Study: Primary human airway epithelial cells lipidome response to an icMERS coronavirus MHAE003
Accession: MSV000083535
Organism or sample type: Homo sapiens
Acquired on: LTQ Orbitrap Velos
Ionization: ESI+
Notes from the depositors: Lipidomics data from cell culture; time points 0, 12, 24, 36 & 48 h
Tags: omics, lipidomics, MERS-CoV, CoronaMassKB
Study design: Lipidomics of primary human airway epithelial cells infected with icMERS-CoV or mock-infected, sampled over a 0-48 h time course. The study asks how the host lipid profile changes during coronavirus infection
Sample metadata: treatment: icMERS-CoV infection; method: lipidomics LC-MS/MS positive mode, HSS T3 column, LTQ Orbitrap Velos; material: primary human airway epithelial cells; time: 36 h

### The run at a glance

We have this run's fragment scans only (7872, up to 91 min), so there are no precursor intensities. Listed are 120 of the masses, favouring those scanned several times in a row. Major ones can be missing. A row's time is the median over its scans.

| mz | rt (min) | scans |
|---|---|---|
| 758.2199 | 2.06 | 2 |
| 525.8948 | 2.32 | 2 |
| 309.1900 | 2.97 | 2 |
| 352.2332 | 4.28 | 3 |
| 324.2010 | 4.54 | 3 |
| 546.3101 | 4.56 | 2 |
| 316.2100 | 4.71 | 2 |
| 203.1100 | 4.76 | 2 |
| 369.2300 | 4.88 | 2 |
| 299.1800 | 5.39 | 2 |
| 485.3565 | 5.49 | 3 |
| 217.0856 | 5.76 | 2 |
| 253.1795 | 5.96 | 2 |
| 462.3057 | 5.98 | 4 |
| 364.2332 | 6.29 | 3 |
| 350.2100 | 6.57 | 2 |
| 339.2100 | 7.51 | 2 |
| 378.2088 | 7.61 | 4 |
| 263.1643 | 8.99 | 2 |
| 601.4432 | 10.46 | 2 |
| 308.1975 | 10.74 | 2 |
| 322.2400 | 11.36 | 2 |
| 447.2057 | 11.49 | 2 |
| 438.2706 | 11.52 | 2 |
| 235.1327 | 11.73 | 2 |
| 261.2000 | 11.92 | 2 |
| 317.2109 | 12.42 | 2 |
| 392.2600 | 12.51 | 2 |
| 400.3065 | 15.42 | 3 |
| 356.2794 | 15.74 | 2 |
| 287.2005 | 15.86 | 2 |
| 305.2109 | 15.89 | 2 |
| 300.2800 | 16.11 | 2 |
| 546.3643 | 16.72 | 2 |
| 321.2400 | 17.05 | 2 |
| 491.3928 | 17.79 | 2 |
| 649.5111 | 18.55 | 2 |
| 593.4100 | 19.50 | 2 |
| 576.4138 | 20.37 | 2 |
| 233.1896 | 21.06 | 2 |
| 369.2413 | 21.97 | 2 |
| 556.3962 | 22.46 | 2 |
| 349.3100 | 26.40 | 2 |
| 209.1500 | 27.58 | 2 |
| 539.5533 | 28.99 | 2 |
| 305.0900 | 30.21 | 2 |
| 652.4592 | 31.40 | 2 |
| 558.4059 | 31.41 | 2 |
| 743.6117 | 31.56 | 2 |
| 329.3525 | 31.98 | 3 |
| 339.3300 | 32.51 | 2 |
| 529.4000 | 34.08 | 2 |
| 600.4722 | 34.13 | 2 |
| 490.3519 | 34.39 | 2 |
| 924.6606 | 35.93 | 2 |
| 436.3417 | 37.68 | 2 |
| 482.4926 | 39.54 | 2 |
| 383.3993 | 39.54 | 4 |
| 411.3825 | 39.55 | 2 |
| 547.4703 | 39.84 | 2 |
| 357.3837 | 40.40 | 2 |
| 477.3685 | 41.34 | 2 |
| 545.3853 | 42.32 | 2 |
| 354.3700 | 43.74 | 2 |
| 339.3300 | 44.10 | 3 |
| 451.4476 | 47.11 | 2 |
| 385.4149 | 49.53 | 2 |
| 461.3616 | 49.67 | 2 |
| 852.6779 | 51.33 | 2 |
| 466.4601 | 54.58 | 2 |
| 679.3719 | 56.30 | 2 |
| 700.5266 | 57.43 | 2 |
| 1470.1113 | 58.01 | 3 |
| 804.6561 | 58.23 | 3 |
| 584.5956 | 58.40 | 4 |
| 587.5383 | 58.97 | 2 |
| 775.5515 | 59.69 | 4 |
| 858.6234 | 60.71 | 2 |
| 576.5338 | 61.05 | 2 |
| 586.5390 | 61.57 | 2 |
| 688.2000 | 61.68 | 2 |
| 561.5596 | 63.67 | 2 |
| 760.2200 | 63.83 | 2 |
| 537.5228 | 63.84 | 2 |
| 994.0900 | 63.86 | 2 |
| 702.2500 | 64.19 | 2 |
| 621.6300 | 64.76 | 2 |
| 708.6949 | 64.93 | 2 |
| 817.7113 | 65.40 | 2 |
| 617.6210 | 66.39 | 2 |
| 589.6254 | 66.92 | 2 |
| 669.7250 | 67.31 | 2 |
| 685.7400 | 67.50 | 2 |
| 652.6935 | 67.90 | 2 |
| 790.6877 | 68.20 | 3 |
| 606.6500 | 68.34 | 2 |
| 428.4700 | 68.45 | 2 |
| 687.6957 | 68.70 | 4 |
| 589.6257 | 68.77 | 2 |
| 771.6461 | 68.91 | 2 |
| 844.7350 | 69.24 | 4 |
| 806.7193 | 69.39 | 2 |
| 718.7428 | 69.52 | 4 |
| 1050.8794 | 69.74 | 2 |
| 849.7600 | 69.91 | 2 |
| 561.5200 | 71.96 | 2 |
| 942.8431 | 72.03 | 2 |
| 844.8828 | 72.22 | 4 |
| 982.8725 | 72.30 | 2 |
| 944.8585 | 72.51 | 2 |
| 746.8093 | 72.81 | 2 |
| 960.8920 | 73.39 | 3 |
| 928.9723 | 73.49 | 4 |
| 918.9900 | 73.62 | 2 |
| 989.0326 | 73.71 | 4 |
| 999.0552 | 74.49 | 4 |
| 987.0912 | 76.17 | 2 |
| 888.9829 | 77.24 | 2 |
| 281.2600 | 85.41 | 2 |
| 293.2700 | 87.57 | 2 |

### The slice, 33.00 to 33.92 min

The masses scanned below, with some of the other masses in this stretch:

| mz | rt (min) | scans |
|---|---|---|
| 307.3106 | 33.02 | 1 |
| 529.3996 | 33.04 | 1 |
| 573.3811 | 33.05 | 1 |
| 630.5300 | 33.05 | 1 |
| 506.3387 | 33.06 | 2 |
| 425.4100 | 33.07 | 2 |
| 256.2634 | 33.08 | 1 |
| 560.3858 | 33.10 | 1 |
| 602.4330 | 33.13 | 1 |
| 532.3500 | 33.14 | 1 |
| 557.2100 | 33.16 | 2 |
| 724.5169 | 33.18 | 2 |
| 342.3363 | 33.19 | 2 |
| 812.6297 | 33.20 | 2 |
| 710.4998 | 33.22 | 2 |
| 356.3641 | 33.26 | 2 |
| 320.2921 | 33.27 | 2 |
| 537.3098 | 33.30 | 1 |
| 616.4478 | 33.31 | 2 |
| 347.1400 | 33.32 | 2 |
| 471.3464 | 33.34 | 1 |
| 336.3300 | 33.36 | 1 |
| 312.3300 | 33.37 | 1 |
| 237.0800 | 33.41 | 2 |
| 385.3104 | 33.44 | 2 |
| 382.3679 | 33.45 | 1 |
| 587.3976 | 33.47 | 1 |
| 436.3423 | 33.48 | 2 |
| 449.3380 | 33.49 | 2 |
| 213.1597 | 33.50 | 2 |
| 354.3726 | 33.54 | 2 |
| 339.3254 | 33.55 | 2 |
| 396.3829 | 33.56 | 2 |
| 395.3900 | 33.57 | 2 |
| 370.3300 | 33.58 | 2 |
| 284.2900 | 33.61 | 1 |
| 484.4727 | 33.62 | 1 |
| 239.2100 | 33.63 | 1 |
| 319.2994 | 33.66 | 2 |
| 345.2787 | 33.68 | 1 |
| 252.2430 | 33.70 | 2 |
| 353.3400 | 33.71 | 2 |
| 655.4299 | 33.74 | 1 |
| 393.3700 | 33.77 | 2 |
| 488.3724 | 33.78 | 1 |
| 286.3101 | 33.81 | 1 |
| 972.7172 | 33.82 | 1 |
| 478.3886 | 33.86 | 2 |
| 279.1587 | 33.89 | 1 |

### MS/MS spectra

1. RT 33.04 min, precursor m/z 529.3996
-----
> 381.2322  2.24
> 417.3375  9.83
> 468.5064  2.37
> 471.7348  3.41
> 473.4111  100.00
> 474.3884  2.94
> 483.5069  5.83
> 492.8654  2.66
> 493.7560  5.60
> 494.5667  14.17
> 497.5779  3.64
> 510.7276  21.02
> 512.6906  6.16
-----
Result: Tentative composition C32H53N2O4+. This ion alone may not settle the call.

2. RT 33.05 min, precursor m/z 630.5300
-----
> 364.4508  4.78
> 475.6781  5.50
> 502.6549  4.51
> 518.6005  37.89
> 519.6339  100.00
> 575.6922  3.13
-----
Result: Reads as inorganic or metal-containing ion. This scan alone may not settle the call.

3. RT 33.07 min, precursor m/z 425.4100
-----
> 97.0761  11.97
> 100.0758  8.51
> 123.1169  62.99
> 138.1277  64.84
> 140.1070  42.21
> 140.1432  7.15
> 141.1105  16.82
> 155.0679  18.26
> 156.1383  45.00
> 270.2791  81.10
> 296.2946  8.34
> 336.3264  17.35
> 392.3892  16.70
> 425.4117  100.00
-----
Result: Small ions: 140.1432 C9H18N+, 138.1277 C9H16N+, 123.1169 C9H15+, 97.0761 C5H9N2+. Candidate ion formulas, none certain: C26H53N2O2+, score 0.25. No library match.

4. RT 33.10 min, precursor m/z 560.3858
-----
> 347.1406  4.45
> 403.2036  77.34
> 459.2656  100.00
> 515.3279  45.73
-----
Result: Neutral losses: C2H7N to 515.3279. Candidate ion formulas, none certain: C33H55NO4P+, score 0.46. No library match.

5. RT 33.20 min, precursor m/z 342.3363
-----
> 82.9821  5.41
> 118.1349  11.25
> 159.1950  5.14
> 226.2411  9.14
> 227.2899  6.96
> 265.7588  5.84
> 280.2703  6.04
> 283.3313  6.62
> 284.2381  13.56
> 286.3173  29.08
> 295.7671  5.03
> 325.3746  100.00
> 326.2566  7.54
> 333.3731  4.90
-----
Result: Tentative composition C21H44NO2+. Some main peaks are unassigned, so the spectrum may be mixed.

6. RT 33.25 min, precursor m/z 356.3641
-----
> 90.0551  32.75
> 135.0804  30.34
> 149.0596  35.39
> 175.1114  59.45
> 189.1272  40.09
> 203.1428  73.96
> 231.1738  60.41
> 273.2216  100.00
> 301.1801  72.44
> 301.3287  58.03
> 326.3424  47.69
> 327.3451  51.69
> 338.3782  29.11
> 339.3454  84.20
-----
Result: Small ions: 90.0551 C3H8NO2+. Formula: undetermined. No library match.

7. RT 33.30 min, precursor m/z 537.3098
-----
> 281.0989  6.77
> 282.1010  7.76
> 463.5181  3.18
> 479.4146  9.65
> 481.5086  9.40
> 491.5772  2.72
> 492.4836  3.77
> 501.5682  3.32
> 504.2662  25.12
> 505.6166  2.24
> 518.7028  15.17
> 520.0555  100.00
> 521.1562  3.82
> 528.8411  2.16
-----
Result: Tentative composition C31H47NaO4P+. This ion alone may not settle the call.

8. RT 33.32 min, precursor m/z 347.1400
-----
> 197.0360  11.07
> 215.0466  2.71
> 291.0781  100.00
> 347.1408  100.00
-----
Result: Neutral losses: C4H8 to 291.0781. Candidate ion formulas, none certain: C19H24O4P+, score 0.60; C20H24ClO3+, score 0.17. The first would be C19H23O4P as [M+H]+. Assuming C19H24O4P+: fragments: 291.0781 C15H16O4P+, 197.0360 C9H10O3P+. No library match.

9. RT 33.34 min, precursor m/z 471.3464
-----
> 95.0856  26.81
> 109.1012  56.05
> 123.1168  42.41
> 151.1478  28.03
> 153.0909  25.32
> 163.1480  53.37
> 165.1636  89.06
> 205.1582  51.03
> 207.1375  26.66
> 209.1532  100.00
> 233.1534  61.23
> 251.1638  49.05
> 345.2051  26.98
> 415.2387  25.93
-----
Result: Peaks explained: 233.1534 C15H21O2+, 209.1532 C13H21O2+, 165.1636 C12H21+, 109.1012 C8H13+. Ion C30H47O4+, likely [M+H]+ of C30H46O4; structure open.

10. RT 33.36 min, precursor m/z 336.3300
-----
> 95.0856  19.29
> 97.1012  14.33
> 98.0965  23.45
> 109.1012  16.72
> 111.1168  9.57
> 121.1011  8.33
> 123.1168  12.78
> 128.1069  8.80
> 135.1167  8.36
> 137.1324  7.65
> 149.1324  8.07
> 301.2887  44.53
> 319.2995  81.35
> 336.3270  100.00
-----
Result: Small ions: 123.1168 C9H15+, 109.1012 C8H13+, 98.0965 C6H12N+, 97.1012 C7H13+, 95.0856 C7H11+. Formula: undetermined. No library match.

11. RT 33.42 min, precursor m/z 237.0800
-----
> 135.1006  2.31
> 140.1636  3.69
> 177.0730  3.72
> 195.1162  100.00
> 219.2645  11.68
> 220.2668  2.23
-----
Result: Tentative composition C10H13N4OS+. This scan alone may not settle the call. Some main peaks are unassigned, so the spectrum may be mixed.

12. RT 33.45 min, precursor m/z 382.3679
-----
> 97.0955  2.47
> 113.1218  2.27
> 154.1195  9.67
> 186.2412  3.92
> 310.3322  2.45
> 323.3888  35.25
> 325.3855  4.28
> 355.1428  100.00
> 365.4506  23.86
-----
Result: Tentative composition C24H48NO2+. Some main peaks are unassigned, so the spectrum may be mixed.

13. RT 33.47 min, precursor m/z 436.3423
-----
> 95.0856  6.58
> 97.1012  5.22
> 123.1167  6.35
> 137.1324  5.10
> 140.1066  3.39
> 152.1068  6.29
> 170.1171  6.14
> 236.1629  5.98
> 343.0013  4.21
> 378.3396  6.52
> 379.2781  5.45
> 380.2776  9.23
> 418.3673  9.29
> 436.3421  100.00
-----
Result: Tentative composition C26H46NO4+. This scan alone may not settle the call.

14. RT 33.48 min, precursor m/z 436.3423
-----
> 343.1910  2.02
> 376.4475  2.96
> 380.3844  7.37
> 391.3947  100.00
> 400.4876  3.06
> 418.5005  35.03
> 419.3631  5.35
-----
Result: Tentative composition C26H46NO4+. This scan alone may not settle the call. Some main peaks are unassigned, so the spectrum may be mixed.

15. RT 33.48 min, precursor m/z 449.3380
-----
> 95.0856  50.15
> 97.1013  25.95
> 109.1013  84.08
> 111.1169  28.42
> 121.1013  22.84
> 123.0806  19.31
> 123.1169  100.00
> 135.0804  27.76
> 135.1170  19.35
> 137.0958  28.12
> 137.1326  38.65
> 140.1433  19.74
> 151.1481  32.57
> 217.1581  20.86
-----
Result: Small ions: 151.1481 C11H19+, 137.1326 C10H17+, 123.1169 C9H15+, 109.1013 C8H13+, 95.0856 C7H11+. Candidate ion formulas, none certain: C26H45N2O4+, score 0.23. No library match.

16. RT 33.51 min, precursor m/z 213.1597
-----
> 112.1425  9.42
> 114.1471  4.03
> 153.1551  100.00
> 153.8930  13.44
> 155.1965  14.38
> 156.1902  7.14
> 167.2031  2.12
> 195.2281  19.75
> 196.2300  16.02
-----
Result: Tentative composition C11H21N2O2+. This scan alone may not settle the call. Some main peaks are unassigned, so the spectrum may be mixed.

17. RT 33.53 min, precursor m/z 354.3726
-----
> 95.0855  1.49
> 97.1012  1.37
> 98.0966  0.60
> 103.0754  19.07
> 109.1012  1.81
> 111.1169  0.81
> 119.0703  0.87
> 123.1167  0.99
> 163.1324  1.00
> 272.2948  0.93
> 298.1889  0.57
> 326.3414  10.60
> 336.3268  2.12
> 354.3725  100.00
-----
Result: Neutral losses: C2H4 to 326.3414. Composition C23H48NO+; not identified further. May be an in-source fragment.

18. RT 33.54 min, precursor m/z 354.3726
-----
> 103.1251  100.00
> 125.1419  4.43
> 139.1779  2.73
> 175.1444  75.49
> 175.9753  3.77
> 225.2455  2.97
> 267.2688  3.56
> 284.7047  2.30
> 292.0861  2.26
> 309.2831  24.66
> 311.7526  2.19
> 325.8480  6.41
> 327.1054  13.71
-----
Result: Tentative composition C23H48NO+. This scan alone may not settle the call. Some main peaks are unassigned, so the spectrum may be mixed.

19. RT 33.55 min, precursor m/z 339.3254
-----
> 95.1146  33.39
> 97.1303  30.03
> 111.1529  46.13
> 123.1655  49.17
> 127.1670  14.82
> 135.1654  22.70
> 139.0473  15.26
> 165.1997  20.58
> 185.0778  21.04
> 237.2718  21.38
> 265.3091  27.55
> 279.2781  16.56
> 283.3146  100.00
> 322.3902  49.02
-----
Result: Composition C22H43O2+; not identified further. This scan alone may not settle the call. Some main peaks are unassigned, so the spectrum may be mixed.

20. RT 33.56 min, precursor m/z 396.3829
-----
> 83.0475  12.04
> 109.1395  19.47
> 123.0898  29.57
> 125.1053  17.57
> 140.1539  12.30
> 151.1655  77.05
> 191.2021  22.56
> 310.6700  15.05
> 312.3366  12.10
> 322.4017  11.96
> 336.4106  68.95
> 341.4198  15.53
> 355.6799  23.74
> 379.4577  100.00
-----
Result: Composition C25H50NO2+; not identified further. This scan alone may not settle the call. Some main peaks are unassigned, so the spectrum may be mixed.

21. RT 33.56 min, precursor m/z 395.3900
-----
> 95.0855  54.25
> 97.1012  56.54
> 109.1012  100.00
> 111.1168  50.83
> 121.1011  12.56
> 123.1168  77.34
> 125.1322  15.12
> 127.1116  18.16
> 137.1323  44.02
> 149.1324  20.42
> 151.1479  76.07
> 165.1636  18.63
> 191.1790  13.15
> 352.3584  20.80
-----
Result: Fragment formulas: 151.1479 C11H19+, 123.1168 C9H15+, 109.1012 C8H13+. Ion C26H51O2+, likely [M+H]+ of C26H50O2; structure open.

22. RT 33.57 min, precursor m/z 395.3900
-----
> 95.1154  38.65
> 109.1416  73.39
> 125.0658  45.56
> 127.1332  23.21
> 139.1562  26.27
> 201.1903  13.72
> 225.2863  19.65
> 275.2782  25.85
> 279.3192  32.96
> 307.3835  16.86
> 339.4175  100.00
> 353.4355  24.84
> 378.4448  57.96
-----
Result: Composition C26H51O2+; not identified further. This scan alone may not settle the call. Some main peaks are unassigned, so the spectrum may be mixed.

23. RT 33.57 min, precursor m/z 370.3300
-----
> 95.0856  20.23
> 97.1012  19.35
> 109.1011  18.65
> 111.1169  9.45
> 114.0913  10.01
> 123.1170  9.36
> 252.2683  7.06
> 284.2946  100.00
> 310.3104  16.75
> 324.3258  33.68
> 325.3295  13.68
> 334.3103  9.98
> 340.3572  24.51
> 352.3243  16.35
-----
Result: Neutral losses: CH2O2 to 324.3258, C2H4O2 to 310.3104. Assigned ions: 324.3258 C21H42NO+, 310.3104 C20H40NO+, 284.2946 C18H38NO+, 109.1011 C8H13+, 97.1012 C7H13+, 95.0856 C7H11+. Ion C22H44NO3+, likely [M+H]+ of C22H43NO3; structure open.

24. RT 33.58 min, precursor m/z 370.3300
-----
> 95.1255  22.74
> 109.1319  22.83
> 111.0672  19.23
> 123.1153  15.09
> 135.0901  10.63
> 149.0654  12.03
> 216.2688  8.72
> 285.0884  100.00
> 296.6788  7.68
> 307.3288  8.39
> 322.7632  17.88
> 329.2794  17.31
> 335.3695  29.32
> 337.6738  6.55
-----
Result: Tentative composition C22H44NO3+. This scan alone may not settle the call. Some main peaks are unassigned, so the spectrum may be mixed.

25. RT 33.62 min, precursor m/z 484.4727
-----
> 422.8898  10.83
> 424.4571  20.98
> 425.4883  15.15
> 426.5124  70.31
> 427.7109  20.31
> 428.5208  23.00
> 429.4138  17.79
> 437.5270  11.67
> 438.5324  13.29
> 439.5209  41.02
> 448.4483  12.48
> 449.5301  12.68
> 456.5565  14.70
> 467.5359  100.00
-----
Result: Tentative composition C30H62NO3+. This scan alone may not settle the call. Some main peaks are unassigned, so the spectrum may be mixed.

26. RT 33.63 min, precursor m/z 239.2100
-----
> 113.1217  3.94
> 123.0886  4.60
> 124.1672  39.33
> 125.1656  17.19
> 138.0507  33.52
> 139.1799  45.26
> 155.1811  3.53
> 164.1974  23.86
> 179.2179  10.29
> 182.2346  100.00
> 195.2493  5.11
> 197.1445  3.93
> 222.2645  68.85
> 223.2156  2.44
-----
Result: Tentative composition C14H27N2O+. This scan alone may not settle the call. Some main peaks are unassigned, so the spectrum may be mixed.

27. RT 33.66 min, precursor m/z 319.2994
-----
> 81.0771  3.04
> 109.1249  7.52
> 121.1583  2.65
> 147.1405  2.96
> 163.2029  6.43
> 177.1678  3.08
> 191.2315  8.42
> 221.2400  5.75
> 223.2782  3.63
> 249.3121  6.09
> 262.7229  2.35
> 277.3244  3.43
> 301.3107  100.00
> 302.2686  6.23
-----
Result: Composition C22H39O+; not identified further. This scan alone may not settle the call. Some main peaks are unassigned, so the spectrum may be mixed.

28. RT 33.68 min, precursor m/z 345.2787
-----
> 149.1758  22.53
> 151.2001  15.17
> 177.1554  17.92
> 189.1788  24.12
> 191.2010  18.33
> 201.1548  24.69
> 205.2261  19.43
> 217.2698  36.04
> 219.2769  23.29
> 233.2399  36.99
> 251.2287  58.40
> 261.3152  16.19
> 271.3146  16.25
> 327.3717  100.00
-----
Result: Tentative composition C23H37O2+. This scan alone may not settle the call. Some main peaks are unassigned, so the spectrum may be mixed.

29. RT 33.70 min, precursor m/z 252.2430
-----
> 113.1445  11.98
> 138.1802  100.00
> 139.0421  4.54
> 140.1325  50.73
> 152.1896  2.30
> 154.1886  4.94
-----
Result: Composition C15H30N3+; not identified further. This scan alone may not settle the call. Some main peaks are unassigned, so the spectrum may be mixed.

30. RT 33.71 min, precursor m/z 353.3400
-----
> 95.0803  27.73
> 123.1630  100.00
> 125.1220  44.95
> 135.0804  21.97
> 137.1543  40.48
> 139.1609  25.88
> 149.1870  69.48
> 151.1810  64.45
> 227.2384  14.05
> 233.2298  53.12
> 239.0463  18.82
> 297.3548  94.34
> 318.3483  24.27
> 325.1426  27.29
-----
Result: Composition C23H45O2+; not identified further. This scan alone may not settle the call. Some main peaks are unassigned, so the spectrum may be mixed.

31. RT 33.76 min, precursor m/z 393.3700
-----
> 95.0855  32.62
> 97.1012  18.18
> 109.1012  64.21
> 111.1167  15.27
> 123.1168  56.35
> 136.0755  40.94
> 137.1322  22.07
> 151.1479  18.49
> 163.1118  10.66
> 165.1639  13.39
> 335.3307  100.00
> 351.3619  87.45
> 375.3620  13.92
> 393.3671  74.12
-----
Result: Neutral losses: H2O to 375.3620, C2H2O to 351.3619. Candidate ion formulas, none certain: C26H49O2+, score 0.84. Assuming C26H49O2+: peaks explained: 351.3619 C24H47O+, 335.3307 C23H43O+, 109.1012 C8H13+. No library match.

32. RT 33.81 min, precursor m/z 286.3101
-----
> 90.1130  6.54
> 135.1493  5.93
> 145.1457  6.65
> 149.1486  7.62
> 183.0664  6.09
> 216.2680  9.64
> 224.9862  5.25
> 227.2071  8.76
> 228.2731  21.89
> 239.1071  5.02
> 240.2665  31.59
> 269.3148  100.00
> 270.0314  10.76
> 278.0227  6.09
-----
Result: Tentative composition C18H40NO+. Some main peaks are unassigned, so the spectrum may be mixed.

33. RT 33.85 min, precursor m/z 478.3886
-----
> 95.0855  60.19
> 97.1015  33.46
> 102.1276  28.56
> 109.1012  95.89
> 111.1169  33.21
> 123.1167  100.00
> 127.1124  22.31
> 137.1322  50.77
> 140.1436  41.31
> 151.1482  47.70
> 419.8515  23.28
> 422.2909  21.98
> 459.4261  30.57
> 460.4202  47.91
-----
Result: Tentative composition C29H52NO4+.

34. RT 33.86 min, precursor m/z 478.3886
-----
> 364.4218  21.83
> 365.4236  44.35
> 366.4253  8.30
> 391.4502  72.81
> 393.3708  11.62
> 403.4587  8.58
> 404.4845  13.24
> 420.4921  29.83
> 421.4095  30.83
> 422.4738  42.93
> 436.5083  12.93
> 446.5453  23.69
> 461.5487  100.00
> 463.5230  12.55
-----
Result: Tentative composition C29H52NO4+. This scan alone may not settle the call.

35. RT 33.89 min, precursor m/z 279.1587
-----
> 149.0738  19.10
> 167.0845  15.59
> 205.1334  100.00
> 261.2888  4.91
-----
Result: Tentative composition C16H23O4+. This scan alone may not settle the call. Some main peaks are unassigned, so the spectrum may be mixed.

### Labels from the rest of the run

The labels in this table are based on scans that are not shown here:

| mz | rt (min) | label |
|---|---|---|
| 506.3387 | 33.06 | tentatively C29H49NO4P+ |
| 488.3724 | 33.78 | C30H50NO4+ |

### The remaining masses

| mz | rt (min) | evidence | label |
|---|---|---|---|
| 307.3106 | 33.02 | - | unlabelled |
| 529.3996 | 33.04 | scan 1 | tentatively C32H53N2O4+ |
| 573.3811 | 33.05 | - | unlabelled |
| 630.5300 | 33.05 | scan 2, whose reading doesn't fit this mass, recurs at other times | unlabelled (perhaps background, or a peak's tail) |
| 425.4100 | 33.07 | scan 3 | unlabelled |
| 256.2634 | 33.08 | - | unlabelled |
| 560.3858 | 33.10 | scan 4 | unlabelled |
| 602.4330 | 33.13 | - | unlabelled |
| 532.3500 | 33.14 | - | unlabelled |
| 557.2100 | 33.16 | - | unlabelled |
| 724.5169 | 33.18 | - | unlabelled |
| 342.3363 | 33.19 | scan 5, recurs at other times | tentatively C21H44NO2+ (the spectrum may be mixed) (perhaps background, or a peak's tail) |
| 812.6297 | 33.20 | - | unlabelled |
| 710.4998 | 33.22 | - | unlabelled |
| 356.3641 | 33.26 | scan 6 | unlabelled |
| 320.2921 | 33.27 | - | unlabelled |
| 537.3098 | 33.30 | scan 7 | tentatively C31H47NaO4P+ |
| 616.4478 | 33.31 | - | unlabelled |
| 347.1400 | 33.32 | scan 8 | unlabelled |
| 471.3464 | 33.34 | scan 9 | probably C30H46O4 [M+H]+ |
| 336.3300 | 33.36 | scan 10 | unlabelled |
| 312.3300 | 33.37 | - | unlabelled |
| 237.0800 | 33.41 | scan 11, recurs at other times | tentatively C10H13N4OS+ (the spectrum may be mixed) (perhaps background, or a peak's tail) |
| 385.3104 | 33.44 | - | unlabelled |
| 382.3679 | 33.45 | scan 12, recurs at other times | tentatively C24H48NO2+ (the spectrum may be mixed) (perhaps background, or a peak's tail) |
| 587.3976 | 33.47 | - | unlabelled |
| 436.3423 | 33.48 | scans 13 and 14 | tentatively C26H46NO4+ |
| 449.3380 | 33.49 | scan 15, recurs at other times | unlabelled (perhaps background, or a peak's tail) |
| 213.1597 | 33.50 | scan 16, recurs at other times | tentatively C11H21N2O2+ (the spectrum may be mixed) (perhaps background, or a peak's tail) |
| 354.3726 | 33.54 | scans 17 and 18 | probably C23H48NO+ |
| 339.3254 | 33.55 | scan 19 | probably C22H43O2+ (the spectrum may be mixed) |
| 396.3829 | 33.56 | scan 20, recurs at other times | probably C25H50NO2+ (the spectrum may be mixed) (perhaps background, or a peak's tail) |
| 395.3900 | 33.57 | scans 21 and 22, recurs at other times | probably C26H50O2 [M+H]+ (perhaps background, or a peak's tail) |
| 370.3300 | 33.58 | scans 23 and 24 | probably C22H43NO3 [M+H]+ |
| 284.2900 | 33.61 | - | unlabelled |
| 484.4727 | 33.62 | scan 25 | tentatively C30H62NO3+ (the spectrum may be mixed) |
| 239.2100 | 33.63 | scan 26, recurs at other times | tentatively C14H27N2O+ (the spectrum may be mixed) (perhaps background, or a peak's tail) |
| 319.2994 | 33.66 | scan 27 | probably C22H39O+ (the spectrum may be mixed) |
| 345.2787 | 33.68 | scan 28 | tentatively C23H37O2+ (the spectrum may be mixed) |
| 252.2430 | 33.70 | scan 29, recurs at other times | probably C15H30N3+ (the spectrum may be mixed) (perhaps background, or a peak's tail) |
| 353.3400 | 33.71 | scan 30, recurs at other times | probably C23H45O2+ (the spectrum may be mixed) (perhaps background, or a peak's tail) |
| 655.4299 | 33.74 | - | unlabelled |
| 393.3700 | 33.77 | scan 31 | unlabelled |
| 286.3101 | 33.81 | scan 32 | tentatively C18H40NO+ (the spectrum may be mixed) |
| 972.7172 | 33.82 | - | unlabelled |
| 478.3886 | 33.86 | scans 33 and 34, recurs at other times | tentatively C29H52NO4+ (perhaps background, or a peak's tail) |
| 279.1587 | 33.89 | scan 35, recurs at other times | tentatively C16H23O4+ (the spectrum may be mixed) (perhaps background, or a peak's tail) |